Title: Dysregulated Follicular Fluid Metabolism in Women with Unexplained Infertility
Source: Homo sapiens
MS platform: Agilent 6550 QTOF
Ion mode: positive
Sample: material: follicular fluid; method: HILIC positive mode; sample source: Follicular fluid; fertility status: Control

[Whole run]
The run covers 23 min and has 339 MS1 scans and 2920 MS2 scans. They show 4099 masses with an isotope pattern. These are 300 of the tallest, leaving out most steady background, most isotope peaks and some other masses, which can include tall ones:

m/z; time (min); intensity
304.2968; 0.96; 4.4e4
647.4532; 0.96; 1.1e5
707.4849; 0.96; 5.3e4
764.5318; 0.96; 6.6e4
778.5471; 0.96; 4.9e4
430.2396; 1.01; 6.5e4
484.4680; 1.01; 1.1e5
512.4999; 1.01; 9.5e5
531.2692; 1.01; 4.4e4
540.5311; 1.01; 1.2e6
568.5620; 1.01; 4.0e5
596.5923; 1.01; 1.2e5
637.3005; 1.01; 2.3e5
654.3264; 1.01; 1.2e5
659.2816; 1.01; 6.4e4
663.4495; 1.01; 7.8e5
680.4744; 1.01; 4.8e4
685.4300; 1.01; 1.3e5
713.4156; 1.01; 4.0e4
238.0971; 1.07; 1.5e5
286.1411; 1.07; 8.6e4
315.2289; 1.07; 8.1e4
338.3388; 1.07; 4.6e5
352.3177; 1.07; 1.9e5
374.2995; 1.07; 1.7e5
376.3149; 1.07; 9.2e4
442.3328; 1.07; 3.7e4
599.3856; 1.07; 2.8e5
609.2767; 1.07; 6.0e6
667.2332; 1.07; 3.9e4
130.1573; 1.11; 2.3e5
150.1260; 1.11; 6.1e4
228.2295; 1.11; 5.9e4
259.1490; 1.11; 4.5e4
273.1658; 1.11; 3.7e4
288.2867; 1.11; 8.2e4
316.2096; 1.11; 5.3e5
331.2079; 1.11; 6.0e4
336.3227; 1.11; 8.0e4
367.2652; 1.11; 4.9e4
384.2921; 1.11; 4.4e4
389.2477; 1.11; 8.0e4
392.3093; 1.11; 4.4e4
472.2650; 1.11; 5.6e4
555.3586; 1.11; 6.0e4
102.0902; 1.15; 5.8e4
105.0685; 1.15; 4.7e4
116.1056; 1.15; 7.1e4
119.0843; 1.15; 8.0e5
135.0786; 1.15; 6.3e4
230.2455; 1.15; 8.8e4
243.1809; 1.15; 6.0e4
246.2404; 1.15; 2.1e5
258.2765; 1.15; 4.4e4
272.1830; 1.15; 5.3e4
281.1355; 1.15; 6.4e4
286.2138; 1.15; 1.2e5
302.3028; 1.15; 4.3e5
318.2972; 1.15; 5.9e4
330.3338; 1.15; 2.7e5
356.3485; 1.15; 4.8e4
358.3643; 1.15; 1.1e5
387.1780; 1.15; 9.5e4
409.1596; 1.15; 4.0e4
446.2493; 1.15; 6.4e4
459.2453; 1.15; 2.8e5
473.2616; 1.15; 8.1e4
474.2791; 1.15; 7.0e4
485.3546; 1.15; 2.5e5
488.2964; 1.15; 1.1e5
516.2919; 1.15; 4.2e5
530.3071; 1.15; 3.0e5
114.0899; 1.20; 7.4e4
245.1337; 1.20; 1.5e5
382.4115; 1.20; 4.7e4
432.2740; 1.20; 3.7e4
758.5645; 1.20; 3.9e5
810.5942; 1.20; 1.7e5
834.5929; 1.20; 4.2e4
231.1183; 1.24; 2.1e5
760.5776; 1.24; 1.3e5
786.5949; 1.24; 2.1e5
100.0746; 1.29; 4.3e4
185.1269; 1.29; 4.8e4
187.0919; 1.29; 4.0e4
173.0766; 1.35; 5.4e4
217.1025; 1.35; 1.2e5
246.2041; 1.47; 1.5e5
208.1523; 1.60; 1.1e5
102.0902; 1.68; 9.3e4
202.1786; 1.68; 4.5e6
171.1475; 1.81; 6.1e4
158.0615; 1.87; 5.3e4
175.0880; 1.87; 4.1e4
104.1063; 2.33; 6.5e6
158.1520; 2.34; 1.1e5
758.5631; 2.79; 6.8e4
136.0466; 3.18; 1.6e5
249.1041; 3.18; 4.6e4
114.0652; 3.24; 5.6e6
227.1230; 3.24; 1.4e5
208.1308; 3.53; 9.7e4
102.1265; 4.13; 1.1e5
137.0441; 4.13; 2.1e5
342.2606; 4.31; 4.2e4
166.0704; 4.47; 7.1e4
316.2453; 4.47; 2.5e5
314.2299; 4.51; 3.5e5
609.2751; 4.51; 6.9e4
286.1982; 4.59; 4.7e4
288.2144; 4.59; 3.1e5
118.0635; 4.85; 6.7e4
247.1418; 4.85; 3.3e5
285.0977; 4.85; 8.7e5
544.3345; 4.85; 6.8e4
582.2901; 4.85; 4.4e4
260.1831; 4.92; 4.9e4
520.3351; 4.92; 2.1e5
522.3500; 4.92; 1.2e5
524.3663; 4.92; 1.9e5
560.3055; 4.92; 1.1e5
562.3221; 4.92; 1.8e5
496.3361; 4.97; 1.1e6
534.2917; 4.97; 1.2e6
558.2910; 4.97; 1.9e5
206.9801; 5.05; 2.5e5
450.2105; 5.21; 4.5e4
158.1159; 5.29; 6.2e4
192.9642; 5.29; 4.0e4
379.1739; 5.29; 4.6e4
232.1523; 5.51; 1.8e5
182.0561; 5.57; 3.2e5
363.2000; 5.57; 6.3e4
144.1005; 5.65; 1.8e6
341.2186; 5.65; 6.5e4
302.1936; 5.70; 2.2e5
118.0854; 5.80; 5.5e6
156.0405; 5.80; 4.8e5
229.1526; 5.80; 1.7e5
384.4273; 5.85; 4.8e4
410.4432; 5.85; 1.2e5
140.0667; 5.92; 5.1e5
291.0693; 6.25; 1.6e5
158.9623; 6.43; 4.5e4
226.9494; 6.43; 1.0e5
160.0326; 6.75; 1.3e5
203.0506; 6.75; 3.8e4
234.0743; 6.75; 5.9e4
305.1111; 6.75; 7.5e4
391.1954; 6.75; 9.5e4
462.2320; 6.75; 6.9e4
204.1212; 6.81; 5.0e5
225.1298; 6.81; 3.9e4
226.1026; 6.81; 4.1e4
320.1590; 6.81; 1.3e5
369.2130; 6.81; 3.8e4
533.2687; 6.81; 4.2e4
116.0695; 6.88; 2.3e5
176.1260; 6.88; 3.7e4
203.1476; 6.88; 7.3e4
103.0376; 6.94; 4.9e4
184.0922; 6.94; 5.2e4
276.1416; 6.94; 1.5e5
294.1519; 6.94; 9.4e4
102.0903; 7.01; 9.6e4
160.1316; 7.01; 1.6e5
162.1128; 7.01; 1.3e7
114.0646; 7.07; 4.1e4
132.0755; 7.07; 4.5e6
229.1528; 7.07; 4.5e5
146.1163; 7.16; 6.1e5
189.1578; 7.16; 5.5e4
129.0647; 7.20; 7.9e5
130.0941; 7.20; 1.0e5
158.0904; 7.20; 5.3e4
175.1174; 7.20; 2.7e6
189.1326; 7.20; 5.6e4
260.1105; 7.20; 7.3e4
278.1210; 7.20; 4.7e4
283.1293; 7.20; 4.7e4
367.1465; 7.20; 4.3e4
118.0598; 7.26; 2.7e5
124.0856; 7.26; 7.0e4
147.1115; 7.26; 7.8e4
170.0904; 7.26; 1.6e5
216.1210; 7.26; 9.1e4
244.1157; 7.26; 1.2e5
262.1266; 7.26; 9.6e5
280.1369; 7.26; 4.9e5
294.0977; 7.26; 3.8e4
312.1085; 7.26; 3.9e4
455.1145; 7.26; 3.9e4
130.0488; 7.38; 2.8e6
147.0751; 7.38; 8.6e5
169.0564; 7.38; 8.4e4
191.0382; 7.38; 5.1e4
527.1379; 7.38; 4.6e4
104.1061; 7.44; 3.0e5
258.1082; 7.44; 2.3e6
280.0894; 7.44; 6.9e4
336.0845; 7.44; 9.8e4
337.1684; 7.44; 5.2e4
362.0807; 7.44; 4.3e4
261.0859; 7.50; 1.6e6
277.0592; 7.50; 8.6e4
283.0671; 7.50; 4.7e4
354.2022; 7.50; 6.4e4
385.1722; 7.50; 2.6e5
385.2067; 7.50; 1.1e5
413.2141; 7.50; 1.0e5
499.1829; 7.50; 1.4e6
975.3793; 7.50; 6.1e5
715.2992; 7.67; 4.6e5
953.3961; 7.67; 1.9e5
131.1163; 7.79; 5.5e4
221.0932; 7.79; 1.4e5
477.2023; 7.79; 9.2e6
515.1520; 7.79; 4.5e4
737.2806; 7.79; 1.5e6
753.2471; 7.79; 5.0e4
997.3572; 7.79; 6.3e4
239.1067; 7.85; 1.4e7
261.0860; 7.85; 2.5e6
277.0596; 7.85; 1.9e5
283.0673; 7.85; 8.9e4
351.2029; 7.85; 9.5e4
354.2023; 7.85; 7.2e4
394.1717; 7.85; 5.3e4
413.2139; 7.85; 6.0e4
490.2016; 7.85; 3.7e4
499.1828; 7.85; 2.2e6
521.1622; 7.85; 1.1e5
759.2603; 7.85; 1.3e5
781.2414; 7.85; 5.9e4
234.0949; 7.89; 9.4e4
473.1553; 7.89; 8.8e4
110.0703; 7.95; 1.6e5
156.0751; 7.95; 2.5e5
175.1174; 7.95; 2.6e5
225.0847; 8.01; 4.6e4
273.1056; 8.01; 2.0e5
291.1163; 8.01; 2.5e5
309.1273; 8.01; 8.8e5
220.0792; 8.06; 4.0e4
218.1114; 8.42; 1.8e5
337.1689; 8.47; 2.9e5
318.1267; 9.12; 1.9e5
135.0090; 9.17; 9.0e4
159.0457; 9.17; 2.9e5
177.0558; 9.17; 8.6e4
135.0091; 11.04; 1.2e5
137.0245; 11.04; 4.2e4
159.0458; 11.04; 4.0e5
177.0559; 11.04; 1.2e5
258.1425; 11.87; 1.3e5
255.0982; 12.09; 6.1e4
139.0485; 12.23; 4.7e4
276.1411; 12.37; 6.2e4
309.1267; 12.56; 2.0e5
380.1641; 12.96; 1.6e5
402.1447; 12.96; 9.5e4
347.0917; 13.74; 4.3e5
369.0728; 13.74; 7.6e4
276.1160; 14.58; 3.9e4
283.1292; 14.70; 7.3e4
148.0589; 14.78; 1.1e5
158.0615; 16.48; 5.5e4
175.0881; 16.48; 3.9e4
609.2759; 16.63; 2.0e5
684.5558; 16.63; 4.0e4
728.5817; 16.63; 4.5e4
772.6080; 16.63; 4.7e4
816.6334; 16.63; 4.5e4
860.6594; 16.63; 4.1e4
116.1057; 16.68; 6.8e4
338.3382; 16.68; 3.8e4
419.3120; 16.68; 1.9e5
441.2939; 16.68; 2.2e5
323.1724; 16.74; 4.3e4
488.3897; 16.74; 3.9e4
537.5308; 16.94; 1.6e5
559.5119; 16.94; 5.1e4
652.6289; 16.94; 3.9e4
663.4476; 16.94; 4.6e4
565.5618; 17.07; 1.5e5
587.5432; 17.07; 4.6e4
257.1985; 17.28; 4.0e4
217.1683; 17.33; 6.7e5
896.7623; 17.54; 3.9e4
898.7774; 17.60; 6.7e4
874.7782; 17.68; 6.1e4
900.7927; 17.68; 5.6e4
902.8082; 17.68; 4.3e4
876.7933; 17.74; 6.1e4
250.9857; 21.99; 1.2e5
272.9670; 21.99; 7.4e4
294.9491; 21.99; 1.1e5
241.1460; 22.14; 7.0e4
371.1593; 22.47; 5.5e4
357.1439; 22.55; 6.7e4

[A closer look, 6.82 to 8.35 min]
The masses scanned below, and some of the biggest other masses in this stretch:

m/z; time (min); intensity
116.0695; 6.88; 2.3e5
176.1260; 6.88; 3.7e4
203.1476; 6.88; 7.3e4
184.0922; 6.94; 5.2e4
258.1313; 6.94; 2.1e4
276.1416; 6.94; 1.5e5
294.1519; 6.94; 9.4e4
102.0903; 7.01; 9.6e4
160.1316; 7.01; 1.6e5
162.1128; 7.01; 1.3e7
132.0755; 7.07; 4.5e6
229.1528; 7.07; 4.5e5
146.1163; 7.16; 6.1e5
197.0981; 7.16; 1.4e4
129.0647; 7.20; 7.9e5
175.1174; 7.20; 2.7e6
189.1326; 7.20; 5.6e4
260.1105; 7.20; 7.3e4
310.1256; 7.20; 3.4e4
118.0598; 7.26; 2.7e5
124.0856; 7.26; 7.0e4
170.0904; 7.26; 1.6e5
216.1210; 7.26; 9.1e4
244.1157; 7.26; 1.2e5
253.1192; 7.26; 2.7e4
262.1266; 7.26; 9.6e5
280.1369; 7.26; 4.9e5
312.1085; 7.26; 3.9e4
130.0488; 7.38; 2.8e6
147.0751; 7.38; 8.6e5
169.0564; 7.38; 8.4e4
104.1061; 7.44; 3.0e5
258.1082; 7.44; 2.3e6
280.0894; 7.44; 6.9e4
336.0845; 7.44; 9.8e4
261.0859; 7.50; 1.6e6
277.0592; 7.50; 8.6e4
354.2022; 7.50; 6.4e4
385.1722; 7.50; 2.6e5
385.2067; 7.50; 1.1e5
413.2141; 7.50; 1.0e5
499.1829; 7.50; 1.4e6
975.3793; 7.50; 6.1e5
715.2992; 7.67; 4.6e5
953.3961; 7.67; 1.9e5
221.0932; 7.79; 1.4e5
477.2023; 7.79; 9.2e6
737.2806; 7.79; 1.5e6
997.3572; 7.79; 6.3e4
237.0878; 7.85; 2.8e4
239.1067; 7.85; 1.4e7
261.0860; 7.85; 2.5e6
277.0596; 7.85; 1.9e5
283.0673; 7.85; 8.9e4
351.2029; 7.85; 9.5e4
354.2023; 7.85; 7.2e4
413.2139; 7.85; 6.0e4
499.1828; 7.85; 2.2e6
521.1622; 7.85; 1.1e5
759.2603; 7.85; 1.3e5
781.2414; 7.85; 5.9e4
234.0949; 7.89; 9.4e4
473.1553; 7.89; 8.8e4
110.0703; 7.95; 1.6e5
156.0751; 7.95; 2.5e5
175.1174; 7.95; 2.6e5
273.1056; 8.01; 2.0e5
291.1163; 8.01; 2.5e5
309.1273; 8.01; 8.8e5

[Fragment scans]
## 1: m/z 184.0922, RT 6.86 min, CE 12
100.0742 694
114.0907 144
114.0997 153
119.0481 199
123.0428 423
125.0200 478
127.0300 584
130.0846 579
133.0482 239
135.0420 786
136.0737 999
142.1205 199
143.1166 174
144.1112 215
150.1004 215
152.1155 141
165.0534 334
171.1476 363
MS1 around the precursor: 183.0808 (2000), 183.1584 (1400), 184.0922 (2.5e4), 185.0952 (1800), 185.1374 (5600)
Ion formula C7H15NNaO3+; adduct and structure open. Another ion of the same compound would help confirm this.

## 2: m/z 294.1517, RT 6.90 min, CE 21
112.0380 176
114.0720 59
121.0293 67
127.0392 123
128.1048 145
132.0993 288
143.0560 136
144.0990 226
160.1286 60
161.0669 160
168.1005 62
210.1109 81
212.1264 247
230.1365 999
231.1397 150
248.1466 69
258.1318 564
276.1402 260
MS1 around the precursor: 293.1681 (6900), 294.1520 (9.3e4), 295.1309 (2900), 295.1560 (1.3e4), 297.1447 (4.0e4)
C12H24NO7+; most likely C12H23NO7 as [M+H]+. No structure assigned. Likely class: Carboxylic acids and derivatives.
Chance of each structure for C12H23NO7 [M+H]+: CC(C)CC(NC(C=O)C(O)C(O)C(O)CO)C(=O)O (6%) | CC(C)CC(NCC(=O)C(O)C(O)C(O)CO)C(=O)O (5%) | not listed (89%)
Peak assignments: 112.0380: C5H6NO2+ | 168.1005: C9H14NO2+ | 210.1109: C11H16NO3+ | 212.1264: C11H18NO3+ | 230.1365: C11H20NO4+ (CH2O2 + H2O lost) | 248.1466: C11H22NO5+ (CH2O2 lost) | 258.1318: C12H20NO5+ (2 H2O lost)

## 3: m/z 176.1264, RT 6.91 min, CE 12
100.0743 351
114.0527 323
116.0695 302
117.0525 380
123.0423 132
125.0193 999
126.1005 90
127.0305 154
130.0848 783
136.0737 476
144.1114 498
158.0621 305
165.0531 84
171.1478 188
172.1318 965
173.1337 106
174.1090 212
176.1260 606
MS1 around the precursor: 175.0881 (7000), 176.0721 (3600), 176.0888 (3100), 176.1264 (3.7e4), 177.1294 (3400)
Ion formula probably C8H18NO3+. Much of the strong signal is not assigned to this ion.

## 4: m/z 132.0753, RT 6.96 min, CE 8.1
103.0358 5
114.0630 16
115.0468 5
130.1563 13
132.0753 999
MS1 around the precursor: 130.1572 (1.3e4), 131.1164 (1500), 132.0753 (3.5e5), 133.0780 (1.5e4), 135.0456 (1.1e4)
Ion formula C4H10N3O2+; adduct and structure open. A better scan would help confirm this.

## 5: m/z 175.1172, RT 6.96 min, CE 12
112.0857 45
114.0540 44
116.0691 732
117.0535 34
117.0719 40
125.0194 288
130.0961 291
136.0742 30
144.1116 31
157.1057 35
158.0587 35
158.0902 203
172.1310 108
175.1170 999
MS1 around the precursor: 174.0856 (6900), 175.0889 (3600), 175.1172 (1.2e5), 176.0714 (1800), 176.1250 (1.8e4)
C6H15N4O2+; most likely C6H14N4O2 as [M+H]+. No structure assigned. Likely class: Carboxylic acids and derivatives.
Chance of each structure for C6H14N4O2 [M+H]+: Arginine, NC(N)=NCCCC(N)C(=O)O (20%) | not listed (80%)
Peak assignments: 112.0857: C5H10N3+ (CH5NO2 lost) | 114.0540: C5H8NO2+ (CH7N3 lost) | 116.0691: C5H10NO2+ (CH5N3 lost) | 130.0961: C5H12N3O+ (CH3NO lost) | 158.0902: C6H12N3O2+ (NH3 lost) | 175.1170: C6H15N4O2+ (precursor)

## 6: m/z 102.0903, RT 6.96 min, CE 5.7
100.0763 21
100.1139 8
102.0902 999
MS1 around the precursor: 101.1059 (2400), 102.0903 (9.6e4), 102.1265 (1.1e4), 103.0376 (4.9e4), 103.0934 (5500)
Ion formula C5H12NO+; adduct and structure open. Possibly formed in the source.

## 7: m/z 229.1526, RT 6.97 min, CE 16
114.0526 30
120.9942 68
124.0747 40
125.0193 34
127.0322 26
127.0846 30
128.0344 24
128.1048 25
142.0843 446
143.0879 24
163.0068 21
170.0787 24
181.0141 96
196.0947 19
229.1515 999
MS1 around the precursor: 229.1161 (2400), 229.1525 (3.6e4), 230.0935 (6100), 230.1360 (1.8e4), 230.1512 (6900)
[M]+ of C11H21N2O3; best candidate, uncertain: Tmap, CC(C(=O)N1CCCC1C(=O)[O-])[N+](C)(C)C. A better scan would help confirm this.
Chance of each structure for C11H20N2O3 [M]+: Tmap, CC(C(=O)N1CCCC1C(=O)[O-])[N+](C)(C)C (63%) | not listed (37%)
Peak assignments: 124.0747: C7H10NO+ | 127.0846: C6H11N2O+ | 142.0843: C7H12NO2+ (C4H9NO lost) | 229.1515: C11H21N2O3+ (precursor)

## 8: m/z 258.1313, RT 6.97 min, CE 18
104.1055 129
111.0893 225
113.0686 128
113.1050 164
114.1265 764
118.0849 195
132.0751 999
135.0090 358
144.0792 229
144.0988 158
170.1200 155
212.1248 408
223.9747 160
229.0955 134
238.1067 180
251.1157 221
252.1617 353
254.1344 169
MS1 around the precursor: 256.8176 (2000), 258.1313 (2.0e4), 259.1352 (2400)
Comes out with scan 2, whose fragments include this mass, so it may be a piece formed before the scan. Going by this scan only: Ion formula probably C12H20NO5+. Possibly formed in the source.

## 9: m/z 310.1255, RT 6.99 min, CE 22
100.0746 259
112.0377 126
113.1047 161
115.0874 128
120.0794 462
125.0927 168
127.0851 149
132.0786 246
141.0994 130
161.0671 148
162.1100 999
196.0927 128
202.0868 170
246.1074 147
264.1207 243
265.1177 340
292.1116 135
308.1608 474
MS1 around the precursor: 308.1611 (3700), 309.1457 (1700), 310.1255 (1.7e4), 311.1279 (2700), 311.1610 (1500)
Ion formula probably C15H20NO6+. A better scan would help confirm this.

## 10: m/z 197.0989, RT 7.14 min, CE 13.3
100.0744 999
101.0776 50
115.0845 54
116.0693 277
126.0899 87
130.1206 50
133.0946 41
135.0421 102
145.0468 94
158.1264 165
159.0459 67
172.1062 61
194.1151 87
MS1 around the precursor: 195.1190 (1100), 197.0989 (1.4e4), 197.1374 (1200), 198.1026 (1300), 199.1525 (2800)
Appears at about the same time as scan 5, and the two masses fit one molecule, C6H14N4O2, as [M+H]+ there and [M+Na]+ here. [M+Na]+ of C6H14N4O2; best candidate, uncertain: Arginine, NC(N)=NCCCC(N)C(=O)O. Likely class: Carboxylic acids and derivatives. Another ion of the same compound would help confirm this.
Peak assignments: 100.0744: C5H10NO+ (CH4N3NaO lost) | 116.0693: C5H10NO2+ (CH4N3Na lost)

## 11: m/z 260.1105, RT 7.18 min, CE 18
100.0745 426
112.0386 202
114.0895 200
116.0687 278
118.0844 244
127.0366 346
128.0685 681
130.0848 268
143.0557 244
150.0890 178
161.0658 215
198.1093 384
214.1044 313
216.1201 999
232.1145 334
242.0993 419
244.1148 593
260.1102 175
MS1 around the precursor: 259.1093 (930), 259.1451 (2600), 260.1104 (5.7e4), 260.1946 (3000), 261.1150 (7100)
Ion formula C11H18NO6+; adduct and structure open.
Peak assignments: 100.0745: C5H10NO+ | 112.0386: C5H6NO2+ | 114.0895: C6H12NO+ | 116.0687: C5H10NO2+ | 118.0844: C5H12NO2+ | 130.0848: C6H12NO2+ | 214.1044: C10H16NO4+ (CH2O2 lost) | 216.1201: C10H18NO4+ (CO2 lost) | 242.0993: C11H16NO5+ (H2O lost) | 260.1102: C11H18NO6+ (precursor)

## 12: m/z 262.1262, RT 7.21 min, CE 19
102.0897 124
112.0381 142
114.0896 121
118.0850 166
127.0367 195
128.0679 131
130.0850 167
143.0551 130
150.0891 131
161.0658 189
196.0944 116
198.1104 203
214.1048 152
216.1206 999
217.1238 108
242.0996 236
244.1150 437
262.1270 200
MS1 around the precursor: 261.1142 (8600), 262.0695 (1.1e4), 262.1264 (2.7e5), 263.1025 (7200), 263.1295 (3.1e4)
Ion formula C11H20NO6+; adduct and structure open. Likely class: Carboxylic acids and derivatives.
Peak assignments: 102.0897: C5H12NO+ | 112.0381: C5H6NO2+ | 114.0896: C6H12NO+ | 118.0850: C5H12NO2+ | 130.0850: C6H12NO2+ | 196.0944: C10H14NO3+ | 198.1104: C10H16NO3+ (CH2O2 + H2O lost) | 214.1048: C10H16NO4+ (CH4O2 lost) | 216.1206: C10H18NO4+ (CH2O2 lost) | 244.1150: C11H18NO5+ (H2O lost) | 262.1270: C11H20NO6+ (precursor)

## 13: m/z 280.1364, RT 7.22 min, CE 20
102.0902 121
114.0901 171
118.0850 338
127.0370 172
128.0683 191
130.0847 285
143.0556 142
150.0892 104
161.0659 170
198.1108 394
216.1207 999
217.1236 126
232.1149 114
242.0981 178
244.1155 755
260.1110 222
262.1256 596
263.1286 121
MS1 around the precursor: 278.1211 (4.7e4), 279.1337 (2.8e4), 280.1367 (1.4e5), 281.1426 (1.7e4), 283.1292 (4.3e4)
C11H22NO7+; most likely C11H21NO7 as [M+H]+. No structure assigned. Likely class: Carboxylic acids and derivatives.
Chance of each structure for C11H21NO7 [M+H]+: CC(C)C(NCC(=O)C(O)C(O)C(O)CO)C(=O)O (22%) | N-(1-Deoxy-1-fructosyl)valine, CC(C)C(NCC1(O)OC(CO)C(O)C1O)C(=O)O (20%) | N-(1-deoxy-fructopyranos-1-yl)-valine betaine, CC(C)C(NCC1(O)OCC(O)C(O)C1O)C(=O)O (19%) | CC(C)C(NC(C=O)C(O)C(O)C(O)CO)C(=O)O (8%) | not listed (31%)
Peak assignments: 102.0902: C5H12NO+ | 114.0901: C6H12NO+ | 118.0850: C5H12NO2+ | 127.0370: C6H7O3+ | 130.0847: C6H12NO2+ | 150.0892: C9H12NO+ | 198.1108: C10H16NO3+ | 216.1207: C10H18NO4+ (CH2O2 + H2O lost) | 232.1149: C10H18NO5+ (CH4O2 lost) | 244.1155: C11H18NO5+ (2 H2O lost) | 262.1256: C11H20NO6+ (H2O lost)

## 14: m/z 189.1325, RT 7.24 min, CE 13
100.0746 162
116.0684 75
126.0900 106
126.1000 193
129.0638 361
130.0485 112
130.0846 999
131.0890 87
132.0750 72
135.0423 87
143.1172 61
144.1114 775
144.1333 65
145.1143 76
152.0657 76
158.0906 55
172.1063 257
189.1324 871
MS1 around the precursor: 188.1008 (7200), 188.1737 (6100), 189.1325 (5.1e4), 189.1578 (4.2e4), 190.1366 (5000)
C7H17N4O2+; most likely C7H16N4O2 as [M+H]+. No structure assigned.
Peak assignments: 100.0746: C5H10NO+ (C2H7N3O lost) | 129.0638: C5H9N2O2+ (C2H8N2 lost) | 130.0846: C6H12NO2+ (CH5N3 lost) | 132.0750: C4H10N3O2+ (C3H7N lost) | 144.1114: C6H14N3O+ (CH3NO lost) | 158.0906: C6H12N3O2+ (CH5N lost) | 172.1063: C7H14N3O2+ (NH3 lost) | 189.1324: C7H17N4O2+ (precursor)

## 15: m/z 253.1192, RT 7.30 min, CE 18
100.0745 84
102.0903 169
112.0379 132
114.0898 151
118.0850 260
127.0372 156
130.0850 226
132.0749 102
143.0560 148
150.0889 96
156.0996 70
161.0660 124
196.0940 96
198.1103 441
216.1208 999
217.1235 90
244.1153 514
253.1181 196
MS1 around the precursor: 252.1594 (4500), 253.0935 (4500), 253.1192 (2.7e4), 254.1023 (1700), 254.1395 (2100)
Low-mass fragments fit 118.0850 C5H12NO2+. No confident formula. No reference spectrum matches.

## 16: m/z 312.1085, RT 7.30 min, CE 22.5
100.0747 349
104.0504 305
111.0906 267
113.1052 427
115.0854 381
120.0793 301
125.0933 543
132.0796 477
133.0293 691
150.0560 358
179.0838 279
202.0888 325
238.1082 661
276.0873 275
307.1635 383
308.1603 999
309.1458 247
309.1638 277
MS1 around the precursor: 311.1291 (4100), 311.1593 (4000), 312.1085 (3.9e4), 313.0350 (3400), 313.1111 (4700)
Losses from the precursor: 2 H2O to 276.0873, C2H2O3 to 238.1082, C6H10O5 to 150.0560. Low-mass fragments fit 132.0796 C9H10N+, 120.0793 C8H10N+, 115.0854 C5H11N2O+, 111.0906 C6H11N2+. Commonly read as 120.0793 (phenylalanine immonium), though other structures fit. No confident formula. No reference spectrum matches.

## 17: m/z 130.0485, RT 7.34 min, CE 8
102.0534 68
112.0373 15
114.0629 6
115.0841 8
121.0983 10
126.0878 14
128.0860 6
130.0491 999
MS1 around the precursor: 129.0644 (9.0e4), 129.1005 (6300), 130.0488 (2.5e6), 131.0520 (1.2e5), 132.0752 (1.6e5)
Ion formula C5H8NO3+; adduct and structure open.
Peak assignments: 102.0534: C4H8NO2+ (CO lost) | 130.0491: C5H8NO3+ (precursor)

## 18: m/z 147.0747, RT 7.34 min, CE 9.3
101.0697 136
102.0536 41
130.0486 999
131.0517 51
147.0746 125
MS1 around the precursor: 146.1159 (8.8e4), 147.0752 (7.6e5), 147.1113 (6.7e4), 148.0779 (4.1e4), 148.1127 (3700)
[M+H]+ of C5H10N2O3; best candidate, uncertain: Glutamine, NC(=O)CCC(N)C(=O)O. Likely class: Carboxylic acids and derivatives.
Chance of each structure for C5H10N2O3 [M+H]+: Glutamine, NC(=O)CCC(N)C(=O)O (60%) | not listed (40%)
Peak assignments: 101.0697: C4H9N2O+ (CH2O2 lost) | 102.0536: C4H8NO2+ (CH3NO lost) | 130.0486: C5H8NO3+ (NH3 lost) | 147.0746: C5H11N2O3+ (precursor)

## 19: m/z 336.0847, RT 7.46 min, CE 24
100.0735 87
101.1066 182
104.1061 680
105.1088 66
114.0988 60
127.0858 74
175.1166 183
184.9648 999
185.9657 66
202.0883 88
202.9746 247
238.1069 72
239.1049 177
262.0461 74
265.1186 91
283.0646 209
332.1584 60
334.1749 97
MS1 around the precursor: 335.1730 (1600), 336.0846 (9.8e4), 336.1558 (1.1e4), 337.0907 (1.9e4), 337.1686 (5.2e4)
Low-mass fragments fit 127.0858 C6H11N2O+, 104.1061 C5H14NO+, 101.1066 C5H13N2+. Commonly read as 104.1061 (choline), though other structures fit. No confident formula. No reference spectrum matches.

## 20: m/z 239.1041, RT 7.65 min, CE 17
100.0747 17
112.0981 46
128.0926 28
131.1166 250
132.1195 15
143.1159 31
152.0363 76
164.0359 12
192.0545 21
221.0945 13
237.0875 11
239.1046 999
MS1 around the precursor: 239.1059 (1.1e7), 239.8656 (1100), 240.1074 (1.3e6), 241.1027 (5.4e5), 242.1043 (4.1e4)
Level 3: C8H18N2O4S | [M+H]+ | 4-(2-Hydroxyethyl)-1-piperazineethanesulfonic acid or isomer | O=S(=O)([O-])CCN1CC[NH+](CCO)CC1. (Organoheterocyclic compounds > Diazinanes).
Peak assignments: 100.0747: C5H10NO+ | 131.1166: C6H15N2O+ | 143.1159: C7H15N2O+ (CH4O3S lost) | 152.0363: C4H10NO3S+ (C4H9NO lost) | 164.0359: C5H10NO3S+ (C3H9NO lost) | 221.0945: C8H17N2O3S+ (H2O lost) | 239.1046: C8H19N2O4S+ (precursor)

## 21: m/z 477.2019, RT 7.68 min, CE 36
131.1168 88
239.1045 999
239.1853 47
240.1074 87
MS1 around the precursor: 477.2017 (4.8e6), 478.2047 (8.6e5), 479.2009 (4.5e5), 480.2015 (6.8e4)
Appears at about the same time as scan 20, and the two masses fit one molecule, C8H18N2O4S, as [M+H]+ there and [2M+H]+ here. The ion is then C16H37N4O8S2+.
Peak assignments: 131.1168: C6H15N2O+ | 239.1853: C12H23N4O+

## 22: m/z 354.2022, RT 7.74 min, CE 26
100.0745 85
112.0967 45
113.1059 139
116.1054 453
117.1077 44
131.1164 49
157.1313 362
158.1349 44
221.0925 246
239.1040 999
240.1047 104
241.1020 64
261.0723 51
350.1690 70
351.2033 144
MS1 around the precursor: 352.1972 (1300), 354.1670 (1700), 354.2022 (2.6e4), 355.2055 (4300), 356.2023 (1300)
Low-mass fragments fit 113.1059 C6H13N2+. Ranked ion formulas (unconfirmed): C14H32N3O5S+, score 0.23. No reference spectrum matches.

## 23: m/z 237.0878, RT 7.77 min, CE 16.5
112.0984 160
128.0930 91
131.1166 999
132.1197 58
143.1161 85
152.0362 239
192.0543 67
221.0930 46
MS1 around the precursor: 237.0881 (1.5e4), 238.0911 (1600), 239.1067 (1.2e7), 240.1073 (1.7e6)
Ranked ion formulas (unconfirmed): C8H17N2O4S+, score 0.26. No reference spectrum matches.

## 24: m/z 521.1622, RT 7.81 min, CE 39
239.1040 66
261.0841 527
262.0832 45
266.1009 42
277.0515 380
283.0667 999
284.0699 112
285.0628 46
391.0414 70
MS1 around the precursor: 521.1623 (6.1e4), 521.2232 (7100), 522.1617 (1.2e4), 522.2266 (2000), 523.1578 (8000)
The ion at 261.0841 would be the monomer if this is a proton-bound dimer. No confident formula. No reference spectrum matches.

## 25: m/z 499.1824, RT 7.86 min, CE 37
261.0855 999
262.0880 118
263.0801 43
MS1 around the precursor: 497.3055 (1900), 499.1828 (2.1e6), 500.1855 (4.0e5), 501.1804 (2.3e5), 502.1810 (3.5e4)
Ion formula probably C16H36N4NaO8S2+.

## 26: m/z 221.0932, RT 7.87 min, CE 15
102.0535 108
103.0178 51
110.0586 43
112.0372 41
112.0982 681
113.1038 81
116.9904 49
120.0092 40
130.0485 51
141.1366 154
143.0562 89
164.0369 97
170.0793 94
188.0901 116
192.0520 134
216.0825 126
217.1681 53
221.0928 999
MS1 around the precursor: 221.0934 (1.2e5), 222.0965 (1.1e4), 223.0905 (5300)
Ion formula probably C8H17N2O3S+. A better scan would help confirm this.
Peak assignments: 102.0535: C4H8NO2+ | 110.0586: C6H8NO+ | 130.0485: C5H8NO3+ (C3H9NS lost) | 141.1366: C8H17N2+ (SO3 lost) | 164.0369: C5H10NO3S+ (C3H7N lost) | 170.0793: C8H12NO3+ | 221.0928: C8H17N2O3S+ (precursor)

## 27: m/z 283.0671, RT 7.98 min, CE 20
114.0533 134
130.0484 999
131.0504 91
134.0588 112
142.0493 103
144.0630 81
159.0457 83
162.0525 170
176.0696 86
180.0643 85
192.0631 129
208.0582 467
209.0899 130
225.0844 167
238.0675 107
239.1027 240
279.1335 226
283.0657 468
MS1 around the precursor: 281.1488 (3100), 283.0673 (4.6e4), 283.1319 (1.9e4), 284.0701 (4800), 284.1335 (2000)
Losses from the precursor: C2H8NO4P to 142.0493. Low-mass fragments fit 142.0493 C6H8NO3+, 130.0484 C5H8NO3+, 114.0533 C5H8NO2+. No confident formula. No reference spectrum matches.

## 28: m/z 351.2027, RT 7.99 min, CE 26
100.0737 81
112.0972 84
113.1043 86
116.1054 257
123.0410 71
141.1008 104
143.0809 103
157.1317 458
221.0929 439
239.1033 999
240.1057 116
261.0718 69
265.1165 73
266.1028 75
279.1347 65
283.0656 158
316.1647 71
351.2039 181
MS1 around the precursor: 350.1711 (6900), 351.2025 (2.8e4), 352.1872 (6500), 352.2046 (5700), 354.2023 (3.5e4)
Ranked ion formulas (unconfirmed): C14H31N4O4S+, score 0.09. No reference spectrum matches.

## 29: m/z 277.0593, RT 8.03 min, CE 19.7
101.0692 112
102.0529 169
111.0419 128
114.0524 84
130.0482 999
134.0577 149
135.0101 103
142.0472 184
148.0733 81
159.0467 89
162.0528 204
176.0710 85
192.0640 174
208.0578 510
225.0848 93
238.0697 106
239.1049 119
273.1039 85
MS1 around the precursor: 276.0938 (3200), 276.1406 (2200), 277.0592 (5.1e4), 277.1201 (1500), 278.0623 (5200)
Ion formula probably C8H18KN2O4S+. Another ion of the same compound would help confirm this.

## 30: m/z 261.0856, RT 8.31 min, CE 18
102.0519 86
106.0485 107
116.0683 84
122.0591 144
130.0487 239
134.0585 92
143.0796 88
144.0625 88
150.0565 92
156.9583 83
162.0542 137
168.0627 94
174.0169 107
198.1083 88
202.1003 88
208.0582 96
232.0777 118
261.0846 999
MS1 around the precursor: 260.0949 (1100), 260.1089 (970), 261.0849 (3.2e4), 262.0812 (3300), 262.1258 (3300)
This mass peaks at the same time as that of scan 25, which has this ion among its fragments, so it may be a piece broken off in the ion source. From this scan alone: Ion formula probably C8H18N2NaO4S+. Another ion of the same compound would help confirm this.

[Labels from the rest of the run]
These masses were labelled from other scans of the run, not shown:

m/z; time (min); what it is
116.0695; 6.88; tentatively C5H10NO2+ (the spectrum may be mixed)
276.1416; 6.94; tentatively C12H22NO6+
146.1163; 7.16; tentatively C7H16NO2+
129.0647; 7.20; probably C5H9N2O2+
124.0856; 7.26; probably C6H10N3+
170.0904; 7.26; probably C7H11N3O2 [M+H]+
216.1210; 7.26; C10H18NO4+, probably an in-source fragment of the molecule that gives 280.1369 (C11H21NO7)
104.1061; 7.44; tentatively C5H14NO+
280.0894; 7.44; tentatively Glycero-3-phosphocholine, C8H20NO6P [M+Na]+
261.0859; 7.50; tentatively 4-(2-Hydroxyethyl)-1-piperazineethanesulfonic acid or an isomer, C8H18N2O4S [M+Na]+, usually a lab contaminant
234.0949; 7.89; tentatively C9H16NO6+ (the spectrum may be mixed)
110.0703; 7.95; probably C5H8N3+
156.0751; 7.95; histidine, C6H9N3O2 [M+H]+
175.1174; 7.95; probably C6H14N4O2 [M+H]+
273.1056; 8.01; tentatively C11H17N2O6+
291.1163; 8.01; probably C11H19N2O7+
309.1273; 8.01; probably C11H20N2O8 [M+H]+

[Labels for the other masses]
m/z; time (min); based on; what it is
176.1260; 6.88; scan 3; tentatively C8H18NO3+ (the spectrum may be mixed)
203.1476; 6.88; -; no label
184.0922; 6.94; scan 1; probably C7H15NNaO3+
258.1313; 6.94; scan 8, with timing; C12H20NO5+, probably an in-source fragment of the molecule that gives 294.1519 (C12H23NO7)
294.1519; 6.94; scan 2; probably C12H23NO7 [M+H]+
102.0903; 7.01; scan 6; probably C5H12NO+
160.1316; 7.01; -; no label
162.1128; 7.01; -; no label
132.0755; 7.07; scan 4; probably C4H10N3O2+
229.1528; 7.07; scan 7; tentatively Tmap, C11H21N2O3 [M]+
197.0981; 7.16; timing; probably [M+Na]+ of the molecule that gives 175.1174 (C6H14N4O2)
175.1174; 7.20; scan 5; probably C6H14N4O2 [M+H]+
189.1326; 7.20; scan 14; probably C7H16N4O2 [M+H]+
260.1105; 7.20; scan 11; C11H18NO6+
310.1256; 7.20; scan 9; tentatively C15H20NO6+
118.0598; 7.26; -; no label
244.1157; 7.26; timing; probably [M+H-2H2O]+ of the molecule that gives 280.1369 (C11H21NO7)
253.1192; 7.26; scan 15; no label
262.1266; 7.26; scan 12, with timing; probably [M+H-H2O]+ of the molecule that gives 280.1369 (C11H21NO7)
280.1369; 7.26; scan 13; probably C11H21NO7 [M+H]+
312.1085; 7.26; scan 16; no label
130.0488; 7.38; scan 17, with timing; probably [M+H-NH3]+ of the molecule that gives 147.0751 (tentatively Glutamine)
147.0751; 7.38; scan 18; tentatively Glutamine, C5H10N2O3 [M+H]+
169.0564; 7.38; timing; probably [M+Na]+ of the molecule that gives 147.0751 (tentatively Glutamine)
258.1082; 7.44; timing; probably [M+H]+ of the molecule that gives 280.0894 (tentatively Glycero-3-phosphocholine)
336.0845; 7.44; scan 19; no label
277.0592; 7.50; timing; probably [M+K]+ of the molecule that gives 261.0859 (C8H18N2O4S), usually a lab contaminant
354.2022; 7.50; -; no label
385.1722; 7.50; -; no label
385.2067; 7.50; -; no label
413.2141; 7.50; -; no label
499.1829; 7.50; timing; probably [2M+Na]+ of the molecule that gives 261.0859 (C8H18N2O4S), usually a lab contaminant
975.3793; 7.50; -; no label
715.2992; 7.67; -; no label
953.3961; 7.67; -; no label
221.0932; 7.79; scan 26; tentatively C8H17N2O3S+
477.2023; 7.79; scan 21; C16H37N4O8S2+, which with 499.1828 and 521.1622 fits [M+H]+ of C16H36N4O8S2
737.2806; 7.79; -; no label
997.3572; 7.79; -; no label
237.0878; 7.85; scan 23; no label
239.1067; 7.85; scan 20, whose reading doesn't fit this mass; no label
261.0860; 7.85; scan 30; tentatively C8H18N2NaO4S+, which with 277.0596 and 283.0673 fits [M+Na]+ of C8H18N2O4S
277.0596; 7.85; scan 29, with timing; probably [M+K]+ of the molecule that gives 261.0860 (tentatively C8H18N2O4S)
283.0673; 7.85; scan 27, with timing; probably [M+2Na-H]+ of the molecule that gives 261.0860 (tentatively C8H18N2O4S)
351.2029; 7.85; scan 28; no label
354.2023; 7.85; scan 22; no label
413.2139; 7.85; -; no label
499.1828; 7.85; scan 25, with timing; probably [M+Na]+ of the molecule that gives 477.2023 (C16H36N4O8S2)
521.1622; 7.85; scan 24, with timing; probably [M+2Na-H]+ of the molecule that gives 477.2023 (C16H36N4O8S2)
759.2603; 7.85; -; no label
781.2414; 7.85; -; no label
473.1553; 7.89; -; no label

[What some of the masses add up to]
- At 6.94 min, 2 masses probably come from one molecule, C12H23NO7: 294.1519 [M+H]+ and 258.1313 fragment.
- At 7.20 min, 2 masses probably come from one molecule, C6H14N4O2: 175.1174 [M+H]+ and 197.0981 [M+Na]+.
- At 7.26 min, 4 masses probably come from one molecule, C11H21NO7: 280.1369 [M+H]+, 262.1266 [M+H-H2O]+, 244.1157 [M+H-2H2O]+ and 216.1210 fragment.
- At 7.38 min, 3 masses probably come from one molecule, tentatively Glutamine (C5H10N2O3): 147.0751 [M+H]+, 169.0564 [M+Na]+ and 130.0488 [M+H-NH3]+.
- At 7.44 min, 2 masses probably come from one molecule, tentatively Glycero-3-phosphocholine (C8H20NO6P): 280.0894 [M+Na]+ and 258.1082 [M+H]+.
- At 7.50 min, 3 masses probably come from one molecule, tentatively 4-(2-Hydroxyethyl)-1-piperazineethanesulfonic acid or an isomer (C8H18N2O4S), usually a lab contaminant: 261.0859 [M+Na]+, 277.0592 [M+K]+ and 499.1829 [2M+Na]+.
- At 7.79 min, 3 masses probably come from one molecule, C16H36N4O8S2: 477.2023 [M+H]+, 499.1828 [M+Na]+ and 521.1622 [M+2Na-H]+.
- At 7.85 min, 3 masses probably come from one molecule, C8H18N2O4S: 261.0860 [M+Na]+, 277.0596 [M+K]+ and 283.0673 [M+2Na-H]+.